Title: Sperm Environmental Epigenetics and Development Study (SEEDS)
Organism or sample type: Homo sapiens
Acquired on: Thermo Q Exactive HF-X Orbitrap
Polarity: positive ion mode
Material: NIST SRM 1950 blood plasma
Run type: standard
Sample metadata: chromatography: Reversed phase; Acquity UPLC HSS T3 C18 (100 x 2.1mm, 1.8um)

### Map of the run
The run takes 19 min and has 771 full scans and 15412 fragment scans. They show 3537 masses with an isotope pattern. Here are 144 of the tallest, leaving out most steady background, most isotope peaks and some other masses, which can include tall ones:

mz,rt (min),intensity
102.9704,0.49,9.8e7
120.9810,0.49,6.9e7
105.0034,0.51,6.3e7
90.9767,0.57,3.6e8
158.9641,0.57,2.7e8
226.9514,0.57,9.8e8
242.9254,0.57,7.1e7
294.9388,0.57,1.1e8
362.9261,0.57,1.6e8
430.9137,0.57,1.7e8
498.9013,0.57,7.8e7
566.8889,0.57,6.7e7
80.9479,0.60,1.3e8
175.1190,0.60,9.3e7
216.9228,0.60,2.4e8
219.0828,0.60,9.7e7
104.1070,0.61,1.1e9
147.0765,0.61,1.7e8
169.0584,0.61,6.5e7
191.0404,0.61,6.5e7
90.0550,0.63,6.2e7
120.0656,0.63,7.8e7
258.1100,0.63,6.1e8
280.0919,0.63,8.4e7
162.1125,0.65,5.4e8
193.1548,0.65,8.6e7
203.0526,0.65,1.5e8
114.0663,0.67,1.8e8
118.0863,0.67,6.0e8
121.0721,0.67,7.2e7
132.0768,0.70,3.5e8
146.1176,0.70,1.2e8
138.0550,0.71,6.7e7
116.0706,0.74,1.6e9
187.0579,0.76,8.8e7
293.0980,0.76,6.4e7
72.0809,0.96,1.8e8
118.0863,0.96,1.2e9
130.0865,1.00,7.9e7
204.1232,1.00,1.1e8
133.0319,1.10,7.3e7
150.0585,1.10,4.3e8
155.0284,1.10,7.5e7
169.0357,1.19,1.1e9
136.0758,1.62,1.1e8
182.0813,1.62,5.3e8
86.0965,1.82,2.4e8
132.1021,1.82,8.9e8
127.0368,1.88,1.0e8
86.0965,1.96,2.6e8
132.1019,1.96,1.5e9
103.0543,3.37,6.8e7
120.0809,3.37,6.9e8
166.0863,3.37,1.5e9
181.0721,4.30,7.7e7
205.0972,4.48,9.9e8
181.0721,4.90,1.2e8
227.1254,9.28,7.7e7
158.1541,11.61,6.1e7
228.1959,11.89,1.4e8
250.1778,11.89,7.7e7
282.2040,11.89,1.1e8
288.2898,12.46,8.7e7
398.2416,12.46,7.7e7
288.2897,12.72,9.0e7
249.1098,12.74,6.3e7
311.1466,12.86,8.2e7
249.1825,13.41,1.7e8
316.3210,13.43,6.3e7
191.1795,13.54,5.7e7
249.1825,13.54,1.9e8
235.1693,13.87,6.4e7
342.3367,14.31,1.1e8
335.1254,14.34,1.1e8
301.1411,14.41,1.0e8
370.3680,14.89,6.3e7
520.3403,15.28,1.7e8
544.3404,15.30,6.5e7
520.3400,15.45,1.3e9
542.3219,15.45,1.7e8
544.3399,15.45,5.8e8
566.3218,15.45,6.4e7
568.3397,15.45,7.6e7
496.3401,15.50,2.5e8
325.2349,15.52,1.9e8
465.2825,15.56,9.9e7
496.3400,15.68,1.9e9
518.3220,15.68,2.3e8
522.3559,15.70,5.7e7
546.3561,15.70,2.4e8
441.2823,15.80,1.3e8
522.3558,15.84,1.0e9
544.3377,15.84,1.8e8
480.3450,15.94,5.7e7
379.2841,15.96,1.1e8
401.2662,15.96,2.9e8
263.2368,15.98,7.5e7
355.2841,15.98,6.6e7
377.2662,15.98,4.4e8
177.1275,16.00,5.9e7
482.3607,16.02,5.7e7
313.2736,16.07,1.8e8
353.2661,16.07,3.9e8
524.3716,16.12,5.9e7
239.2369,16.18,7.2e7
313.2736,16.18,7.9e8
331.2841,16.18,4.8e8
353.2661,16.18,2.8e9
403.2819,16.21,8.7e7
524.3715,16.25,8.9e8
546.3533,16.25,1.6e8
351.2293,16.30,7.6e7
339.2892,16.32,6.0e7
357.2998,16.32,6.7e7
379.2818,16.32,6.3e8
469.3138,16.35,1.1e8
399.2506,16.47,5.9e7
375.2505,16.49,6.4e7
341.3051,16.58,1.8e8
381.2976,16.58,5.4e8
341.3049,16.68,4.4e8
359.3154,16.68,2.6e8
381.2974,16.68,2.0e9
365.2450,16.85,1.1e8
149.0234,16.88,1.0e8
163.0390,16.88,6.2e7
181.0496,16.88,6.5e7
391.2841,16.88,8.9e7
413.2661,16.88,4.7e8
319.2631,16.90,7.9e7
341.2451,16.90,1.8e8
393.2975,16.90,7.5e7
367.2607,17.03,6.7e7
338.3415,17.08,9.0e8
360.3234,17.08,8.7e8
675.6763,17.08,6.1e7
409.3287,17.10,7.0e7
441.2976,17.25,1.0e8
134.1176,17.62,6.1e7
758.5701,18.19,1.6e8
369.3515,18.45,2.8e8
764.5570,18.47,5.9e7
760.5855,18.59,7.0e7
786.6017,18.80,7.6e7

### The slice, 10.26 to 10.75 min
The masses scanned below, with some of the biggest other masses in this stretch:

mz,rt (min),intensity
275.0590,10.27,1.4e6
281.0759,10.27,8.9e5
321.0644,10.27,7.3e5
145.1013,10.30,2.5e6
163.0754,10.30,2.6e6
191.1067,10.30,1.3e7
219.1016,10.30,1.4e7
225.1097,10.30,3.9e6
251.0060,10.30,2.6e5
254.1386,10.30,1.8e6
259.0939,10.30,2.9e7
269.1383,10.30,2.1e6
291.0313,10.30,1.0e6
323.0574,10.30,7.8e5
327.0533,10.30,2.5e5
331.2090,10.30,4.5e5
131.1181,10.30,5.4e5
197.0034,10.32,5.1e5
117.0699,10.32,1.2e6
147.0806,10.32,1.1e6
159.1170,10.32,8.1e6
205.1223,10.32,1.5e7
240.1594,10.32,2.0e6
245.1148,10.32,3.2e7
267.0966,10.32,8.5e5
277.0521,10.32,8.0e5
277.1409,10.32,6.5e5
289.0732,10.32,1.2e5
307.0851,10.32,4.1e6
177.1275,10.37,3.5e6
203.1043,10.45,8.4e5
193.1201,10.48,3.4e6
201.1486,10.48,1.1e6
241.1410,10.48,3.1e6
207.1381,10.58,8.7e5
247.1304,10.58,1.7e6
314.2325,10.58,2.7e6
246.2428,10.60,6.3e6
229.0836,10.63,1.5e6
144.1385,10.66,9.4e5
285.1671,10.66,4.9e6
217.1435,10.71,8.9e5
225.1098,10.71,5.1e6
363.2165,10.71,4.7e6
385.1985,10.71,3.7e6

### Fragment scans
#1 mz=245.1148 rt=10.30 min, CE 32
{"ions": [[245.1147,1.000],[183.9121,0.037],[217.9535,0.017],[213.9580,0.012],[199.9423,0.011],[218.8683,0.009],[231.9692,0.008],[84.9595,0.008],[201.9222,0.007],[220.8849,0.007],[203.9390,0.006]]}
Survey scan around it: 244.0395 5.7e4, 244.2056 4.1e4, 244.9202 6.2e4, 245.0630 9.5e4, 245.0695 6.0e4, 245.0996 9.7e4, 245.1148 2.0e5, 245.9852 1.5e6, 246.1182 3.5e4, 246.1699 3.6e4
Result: Reads as inorganic or metal-containing ion. Confidence 0.80. The spectrum may be mixed.

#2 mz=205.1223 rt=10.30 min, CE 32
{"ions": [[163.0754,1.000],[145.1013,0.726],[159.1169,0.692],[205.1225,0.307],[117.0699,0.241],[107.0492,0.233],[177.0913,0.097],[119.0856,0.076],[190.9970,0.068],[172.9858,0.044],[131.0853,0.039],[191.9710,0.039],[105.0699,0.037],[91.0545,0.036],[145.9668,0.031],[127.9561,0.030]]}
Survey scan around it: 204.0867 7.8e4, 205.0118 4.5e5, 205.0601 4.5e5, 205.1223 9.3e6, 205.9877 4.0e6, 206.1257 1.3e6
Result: The ion is C13H17O2+. Confidence 1.00. Likely class: Phenylpropanoic acids.
Peak formulas, by exact mass:
205.1225 = precursor
177.0913 = C11H13O2+ loss of C2H4
163.0754 = C10H11O2+ loss of C3H6
159.1169 = C12H15+ loss of CH2O2
145.1013 = C11H13+ loss of C2H4O2
119.0856 = C9H11+ loss of C4H6O2
117.0699 = C9H9+ loss of C4H8O2
107.0492 = C7H7O+ loss of C6H10O

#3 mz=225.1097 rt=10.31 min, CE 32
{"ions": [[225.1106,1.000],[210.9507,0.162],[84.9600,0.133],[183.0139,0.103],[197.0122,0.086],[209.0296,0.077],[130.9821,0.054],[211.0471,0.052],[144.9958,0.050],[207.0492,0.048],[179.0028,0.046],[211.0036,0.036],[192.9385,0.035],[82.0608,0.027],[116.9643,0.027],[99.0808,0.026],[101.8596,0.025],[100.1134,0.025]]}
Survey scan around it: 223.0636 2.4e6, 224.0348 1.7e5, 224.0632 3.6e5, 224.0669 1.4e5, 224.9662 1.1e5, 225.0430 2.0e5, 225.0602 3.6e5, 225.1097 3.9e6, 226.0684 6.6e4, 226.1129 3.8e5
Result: Best ion formula, uncertain: C10H18NaO4+. Another ion of the same compound would help confirm this.

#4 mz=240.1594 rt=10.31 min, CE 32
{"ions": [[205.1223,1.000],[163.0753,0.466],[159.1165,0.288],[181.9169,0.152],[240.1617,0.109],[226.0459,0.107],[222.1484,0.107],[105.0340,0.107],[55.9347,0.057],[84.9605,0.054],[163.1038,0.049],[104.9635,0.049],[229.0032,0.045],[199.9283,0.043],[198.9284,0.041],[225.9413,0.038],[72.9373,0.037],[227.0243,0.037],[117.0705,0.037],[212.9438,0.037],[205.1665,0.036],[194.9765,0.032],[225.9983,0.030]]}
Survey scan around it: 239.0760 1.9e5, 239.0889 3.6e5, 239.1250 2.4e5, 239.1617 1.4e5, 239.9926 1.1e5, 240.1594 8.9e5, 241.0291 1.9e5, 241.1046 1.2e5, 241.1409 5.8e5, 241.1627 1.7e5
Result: Best ion formula, uncertain: C13H22NO3+. This scan alone may not settle the call. Confidence 0.74.
Peak formulas, by exact mass:
240.1617 = precursor
222.1484 = C13H20NO2+ loss of H2O
205.1223 = C13H17O2+ loss of H2O + NH3
163.0753 = C10H11O2+
159.1165 = C12H15+
105.0340 = C7H5O+

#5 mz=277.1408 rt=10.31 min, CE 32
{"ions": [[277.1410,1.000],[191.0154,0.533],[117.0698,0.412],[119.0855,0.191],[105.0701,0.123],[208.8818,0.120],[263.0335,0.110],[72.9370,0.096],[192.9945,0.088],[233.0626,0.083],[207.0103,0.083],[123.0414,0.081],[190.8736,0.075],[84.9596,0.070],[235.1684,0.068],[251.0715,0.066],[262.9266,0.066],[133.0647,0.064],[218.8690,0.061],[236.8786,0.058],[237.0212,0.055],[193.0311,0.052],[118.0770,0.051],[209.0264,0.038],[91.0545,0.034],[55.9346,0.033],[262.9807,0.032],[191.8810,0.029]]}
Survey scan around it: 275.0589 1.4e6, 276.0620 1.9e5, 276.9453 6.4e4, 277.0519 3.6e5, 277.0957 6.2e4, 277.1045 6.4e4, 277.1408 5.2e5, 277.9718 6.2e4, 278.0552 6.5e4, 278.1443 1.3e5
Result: Reads as inorganic or metal-containing ion. This scan alone may not settle the call. Confidence 0.78. The spectrum may be mixed.

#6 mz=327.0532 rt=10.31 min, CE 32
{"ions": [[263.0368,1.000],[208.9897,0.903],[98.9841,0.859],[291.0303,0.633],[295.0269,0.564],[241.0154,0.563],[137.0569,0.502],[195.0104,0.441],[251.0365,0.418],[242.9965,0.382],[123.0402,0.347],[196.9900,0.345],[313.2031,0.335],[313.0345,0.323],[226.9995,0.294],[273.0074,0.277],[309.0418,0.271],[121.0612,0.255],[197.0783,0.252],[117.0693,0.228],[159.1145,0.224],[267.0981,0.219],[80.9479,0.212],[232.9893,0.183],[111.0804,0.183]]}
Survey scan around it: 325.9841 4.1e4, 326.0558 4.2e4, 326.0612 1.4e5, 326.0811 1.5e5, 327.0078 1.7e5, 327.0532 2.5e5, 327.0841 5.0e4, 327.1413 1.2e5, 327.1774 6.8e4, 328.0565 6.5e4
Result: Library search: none. No confident formula. Neutral losses: CH4O to 295.0269, CH2O2 + H2O to 263.0368, C5H8O4 to 195.0104. Small ions: 111.0804 C7H11O+. The spectrum may be mixed.

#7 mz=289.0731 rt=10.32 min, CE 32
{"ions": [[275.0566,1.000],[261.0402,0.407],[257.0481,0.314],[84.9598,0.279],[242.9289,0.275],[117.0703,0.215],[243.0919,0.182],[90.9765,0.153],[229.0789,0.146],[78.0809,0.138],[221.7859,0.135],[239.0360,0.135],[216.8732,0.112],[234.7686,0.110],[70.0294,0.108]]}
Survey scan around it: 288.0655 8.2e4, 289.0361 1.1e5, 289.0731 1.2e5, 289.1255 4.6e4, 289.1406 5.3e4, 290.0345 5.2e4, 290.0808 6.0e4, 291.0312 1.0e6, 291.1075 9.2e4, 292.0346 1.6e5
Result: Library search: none. No confident formula. Neutral losses: CH4O to 257.0481. Small ions: 117.0703 C9H9+. The spectrum may be mixed.

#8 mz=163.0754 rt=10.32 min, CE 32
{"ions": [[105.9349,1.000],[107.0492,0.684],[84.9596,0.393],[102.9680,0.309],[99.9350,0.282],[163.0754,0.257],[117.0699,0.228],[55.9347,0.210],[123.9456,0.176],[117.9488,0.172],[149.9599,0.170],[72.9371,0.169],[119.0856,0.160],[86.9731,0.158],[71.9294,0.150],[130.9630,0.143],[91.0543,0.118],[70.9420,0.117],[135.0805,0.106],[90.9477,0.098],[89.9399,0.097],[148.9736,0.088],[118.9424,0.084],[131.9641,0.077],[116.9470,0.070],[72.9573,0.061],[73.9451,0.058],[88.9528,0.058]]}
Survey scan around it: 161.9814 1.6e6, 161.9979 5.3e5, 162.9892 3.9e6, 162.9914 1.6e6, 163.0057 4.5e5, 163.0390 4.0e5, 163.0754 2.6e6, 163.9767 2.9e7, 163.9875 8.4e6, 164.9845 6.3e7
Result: The ion is C10H11O2+. Possibly formed in the source. Some main peaks are unassigned, so the spectrum may be mixed. The spectrum may be mixed.

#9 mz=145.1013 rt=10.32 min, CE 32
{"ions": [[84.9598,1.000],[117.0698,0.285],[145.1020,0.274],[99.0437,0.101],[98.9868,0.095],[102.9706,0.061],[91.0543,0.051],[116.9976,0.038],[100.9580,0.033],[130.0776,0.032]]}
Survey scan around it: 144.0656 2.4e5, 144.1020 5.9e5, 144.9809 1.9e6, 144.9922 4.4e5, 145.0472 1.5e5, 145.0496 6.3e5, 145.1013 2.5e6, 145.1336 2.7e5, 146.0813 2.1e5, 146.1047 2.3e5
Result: Elutes with scan 2, which has this ion among its fragments, so it may be a piece broken off in the ion source. Going by this scan only: The ion is C11H13+. Possibly formed in the source. Some main peaks are unassigned, so the spectrum may be mixed. The spectrum may be mixed.

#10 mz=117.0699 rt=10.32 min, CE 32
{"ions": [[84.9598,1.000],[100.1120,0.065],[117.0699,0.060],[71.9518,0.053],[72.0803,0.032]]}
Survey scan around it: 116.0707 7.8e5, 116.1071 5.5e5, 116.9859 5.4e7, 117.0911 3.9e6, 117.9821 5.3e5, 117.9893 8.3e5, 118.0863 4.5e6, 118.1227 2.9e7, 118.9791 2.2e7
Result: The ion is C9H9+. Possibly formed in the source. Some main peaks are unassigned, so the spectrum may be mixed. The spectrum may be mixed.

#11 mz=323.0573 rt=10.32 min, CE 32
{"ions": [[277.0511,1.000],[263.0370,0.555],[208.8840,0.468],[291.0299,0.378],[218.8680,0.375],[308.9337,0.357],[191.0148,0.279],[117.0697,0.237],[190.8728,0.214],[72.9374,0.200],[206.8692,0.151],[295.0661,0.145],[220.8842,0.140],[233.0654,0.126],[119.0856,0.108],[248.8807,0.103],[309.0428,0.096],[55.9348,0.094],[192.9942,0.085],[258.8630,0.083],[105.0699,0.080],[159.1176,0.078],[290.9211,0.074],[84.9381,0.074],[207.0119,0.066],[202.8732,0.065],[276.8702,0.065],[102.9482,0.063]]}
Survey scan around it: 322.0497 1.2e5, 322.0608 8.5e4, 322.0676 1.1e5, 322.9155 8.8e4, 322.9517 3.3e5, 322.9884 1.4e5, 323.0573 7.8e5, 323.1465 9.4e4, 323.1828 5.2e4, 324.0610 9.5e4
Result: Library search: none. No confident formula. Neutral losses: CH2O2 to 277.0511, C2H4O2 to 263.0370, C5H8O4 to 191.0148. Small ions: 119.0856 C9H11+, 117.0697 C9H9+, 105.0699 C8H9+.

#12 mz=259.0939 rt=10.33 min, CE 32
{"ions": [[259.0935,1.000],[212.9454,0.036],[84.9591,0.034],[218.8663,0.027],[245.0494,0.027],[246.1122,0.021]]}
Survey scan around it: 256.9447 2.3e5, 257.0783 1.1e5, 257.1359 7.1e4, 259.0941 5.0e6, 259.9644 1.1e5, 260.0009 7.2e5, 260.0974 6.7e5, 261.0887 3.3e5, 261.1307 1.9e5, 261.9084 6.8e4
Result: Best ion formula, uncertain: C13H16NaO4+. Another ion of the same compound would help confirm this.

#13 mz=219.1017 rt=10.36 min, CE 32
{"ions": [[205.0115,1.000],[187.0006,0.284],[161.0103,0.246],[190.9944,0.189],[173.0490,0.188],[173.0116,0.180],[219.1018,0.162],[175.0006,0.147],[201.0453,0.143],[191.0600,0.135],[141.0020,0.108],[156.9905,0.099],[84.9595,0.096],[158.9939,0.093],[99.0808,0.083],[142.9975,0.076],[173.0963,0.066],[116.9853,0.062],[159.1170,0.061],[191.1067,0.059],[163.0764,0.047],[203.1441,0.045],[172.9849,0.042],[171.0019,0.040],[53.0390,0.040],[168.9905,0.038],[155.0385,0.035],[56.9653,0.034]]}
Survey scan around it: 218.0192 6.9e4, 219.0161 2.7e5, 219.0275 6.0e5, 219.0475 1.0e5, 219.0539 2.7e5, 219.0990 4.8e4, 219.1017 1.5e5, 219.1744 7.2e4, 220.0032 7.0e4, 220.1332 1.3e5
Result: Best ion formula, uncertain: C13H15O3+. This scan alone may not settle the call. Some main peaks are unassigned, so the spectrum may be mixed. The spectrum may be mixed.

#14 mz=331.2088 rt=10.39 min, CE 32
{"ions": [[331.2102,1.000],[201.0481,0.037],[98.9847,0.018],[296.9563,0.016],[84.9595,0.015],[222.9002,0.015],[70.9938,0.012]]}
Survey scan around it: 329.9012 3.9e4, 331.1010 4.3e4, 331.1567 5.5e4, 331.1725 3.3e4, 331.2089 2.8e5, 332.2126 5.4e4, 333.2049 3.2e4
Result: Best ion formula, uncertain: C21H29O3+. What was isolated is the M+2 isotope of that ion.

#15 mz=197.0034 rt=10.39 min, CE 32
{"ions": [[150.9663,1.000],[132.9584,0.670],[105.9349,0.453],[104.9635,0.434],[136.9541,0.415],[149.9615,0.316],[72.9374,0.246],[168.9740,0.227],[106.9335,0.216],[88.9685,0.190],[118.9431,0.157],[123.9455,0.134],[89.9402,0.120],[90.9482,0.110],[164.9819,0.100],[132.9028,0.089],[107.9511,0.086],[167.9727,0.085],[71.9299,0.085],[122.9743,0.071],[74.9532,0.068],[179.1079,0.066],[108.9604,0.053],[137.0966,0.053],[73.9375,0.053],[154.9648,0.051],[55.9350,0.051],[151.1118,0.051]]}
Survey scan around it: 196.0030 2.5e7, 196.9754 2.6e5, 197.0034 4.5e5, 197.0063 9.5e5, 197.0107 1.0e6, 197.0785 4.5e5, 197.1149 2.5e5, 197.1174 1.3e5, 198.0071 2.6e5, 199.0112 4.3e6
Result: Reads as inorganic or metal-containing ion. Confidence 0.80. The spectrum may be mixed.

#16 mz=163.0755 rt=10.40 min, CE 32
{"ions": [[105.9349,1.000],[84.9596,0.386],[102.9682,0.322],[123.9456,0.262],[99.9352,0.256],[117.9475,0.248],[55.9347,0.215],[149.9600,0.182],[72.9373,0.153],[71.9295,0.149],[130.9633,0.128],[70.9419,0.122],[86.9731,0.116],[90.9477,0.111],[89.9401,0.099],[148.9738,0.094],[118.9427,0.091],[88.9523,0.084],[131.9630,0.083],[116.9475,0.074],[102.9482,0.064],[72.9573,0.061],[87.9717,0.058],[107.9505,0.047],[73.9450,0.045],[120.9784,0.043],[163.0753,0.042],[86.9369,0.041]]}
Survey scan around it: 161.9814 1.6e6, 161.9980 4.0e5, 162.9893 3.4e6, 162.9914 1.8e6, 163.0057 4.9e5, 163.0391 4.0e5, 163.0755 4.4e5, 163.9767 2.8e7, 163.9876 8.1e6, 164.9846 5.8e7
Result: The ion is C10H11O2+. Possibly formed in the source. Some main peaks are unassigned, so the spectrum may be mixed. The spectrum may be mixed.

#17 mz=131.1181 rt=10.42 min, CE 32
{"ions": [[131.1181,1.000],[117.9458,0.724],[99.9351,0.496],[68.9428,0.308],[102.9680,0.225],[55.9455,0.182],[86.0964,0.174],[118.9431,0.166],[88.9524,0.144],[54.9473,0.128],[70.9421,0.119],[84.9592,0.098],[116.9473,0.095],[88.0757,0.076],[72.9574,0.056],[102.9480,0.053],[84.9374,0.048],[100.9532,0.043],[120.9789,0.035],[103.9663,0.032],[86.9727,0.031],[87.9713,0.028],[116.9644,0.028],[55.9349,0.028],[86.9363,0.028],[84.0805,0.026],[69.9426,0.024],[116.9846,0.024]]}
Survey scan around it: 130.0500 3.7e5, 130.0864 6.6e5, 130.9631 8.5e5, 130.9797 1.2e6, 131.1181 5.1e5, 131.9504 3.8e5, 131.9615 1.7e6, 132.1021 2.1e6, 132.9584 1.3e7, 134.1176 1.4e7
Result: Reads as inorganic or metal-containing ion. Confidence 0.80. The spectrum may be mixed.

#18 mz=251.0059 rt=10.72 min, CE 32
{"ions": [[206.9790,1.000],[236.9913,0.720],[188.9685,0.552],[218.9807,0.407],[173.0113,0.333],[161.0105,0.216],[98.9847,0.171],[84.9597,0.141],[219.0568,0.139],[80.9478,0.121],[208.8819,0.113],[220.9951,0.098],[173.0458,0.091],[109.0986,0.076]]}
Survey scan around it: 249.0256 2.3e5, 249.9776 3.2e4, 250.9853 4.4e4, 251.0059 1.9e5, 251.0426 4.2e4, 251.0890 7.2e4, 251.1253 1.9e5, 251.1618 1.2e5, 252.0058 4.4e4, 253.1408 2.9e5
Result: Reads as inorganic or metal-containing ion. Confidence 0.80. The spectrum may be mixed.

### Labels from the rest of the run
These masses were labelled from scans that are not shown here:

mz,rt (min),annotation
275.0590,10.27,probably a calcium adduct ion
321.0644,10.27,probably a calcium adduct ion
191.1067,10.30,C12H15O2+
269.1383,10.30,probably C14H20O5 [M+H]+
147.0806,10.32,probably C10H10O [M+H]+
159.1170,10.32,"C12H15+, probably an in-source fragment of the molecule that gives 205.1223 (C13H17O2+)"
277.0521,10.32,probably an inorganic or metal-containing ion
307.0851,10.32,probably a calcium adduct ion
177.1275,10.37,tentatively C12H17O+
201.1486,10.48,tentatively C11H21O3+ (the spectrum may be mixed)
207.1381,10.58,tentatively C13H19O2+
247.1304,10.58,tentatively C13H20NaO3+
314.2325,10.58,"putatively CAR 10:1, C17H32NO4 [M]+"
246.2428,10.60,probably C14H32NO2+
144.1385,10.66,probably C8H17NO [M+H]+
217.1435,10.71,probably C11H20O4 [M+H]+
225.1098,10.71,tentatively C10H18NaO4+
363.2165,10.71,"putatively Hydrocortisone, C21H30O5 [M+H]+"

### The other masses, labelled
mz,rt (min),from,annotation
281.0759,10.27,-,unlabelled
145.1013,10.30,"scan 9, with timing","C11H13+, probably an in-source fragment of the molecule that gives 205.1223 (C13H17O2+)"
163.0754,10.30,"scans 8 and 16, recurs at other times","probably C10H11O2+ (the spectrum may be mixed) (perhaps background, or a peak's tail)"
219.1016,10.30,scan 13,tentatively C13H15O3+ (the spectrum may be mixed)
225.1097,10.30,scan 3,tentatively C10H18NaO4+
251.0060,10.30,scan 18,probably an inorganic or metal-containing ion
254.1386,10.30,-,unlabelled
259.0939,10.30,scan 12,tentatively C13H16NaO4+
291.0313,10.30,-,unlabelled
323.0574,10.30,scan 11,unlabelled
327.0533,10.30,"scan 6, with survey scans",probably an isotope peak of 325.0579
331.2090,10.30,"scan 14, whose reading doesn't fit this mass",unlabelled
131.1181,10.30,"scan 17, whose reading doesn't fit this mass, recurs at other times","unlabelled (perhaps background, or a peak's tail)"
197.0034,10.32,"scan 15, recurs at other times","probably an inorganic or metal-containing ion (perhaps background, or a peak's tail)"
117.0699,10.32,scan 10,probably C9H9+ (the spectrum may be mixed)
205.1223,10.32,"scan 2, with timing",probably [M+H-H2O]+ of the molecule that gives 240.1594 (tentatively C13H18O3)
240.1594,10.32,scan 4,"tentatively C13H22NO3+, which with 245.1148, 205.1223 and 267.0966 fits [M+NH4]+ of C13H18O3"
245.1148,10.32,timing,probably [M+Na]+ of the molecule that gives 240.1594 (tentatively C13H18O3)
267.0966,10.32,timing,probably [M+2Na-H]+ of the molecule that gives 240.1594 (tentatively C13H18O3)
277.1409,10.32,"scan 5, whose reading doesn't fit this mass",unlabelled
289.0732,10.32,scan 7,unlabelled
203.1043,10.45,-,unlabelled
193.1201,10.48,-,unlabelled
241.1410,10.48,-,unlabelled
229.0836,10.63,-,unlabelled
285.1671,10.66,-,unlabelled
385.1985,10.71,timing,probably [M+Na]+ of the molecule that gives 363.2165 (putatively Hydrocortisone)

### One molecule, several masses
- At 10.32 min, 4 masses probably come from one molecule, C13H18O3: 240.1594 [M+NH4]+, 245.1148 [M+Na]+, 205.1223 [M+H-H2O]+ and 267.0966 [M+2Na-H]+.
- At 10.71 min, 2 masses probably come from one molecule, putatively Hydrocortisone (C21H30O5): 363.2165 [M+H]+ and 385.1985 [M+Na]+.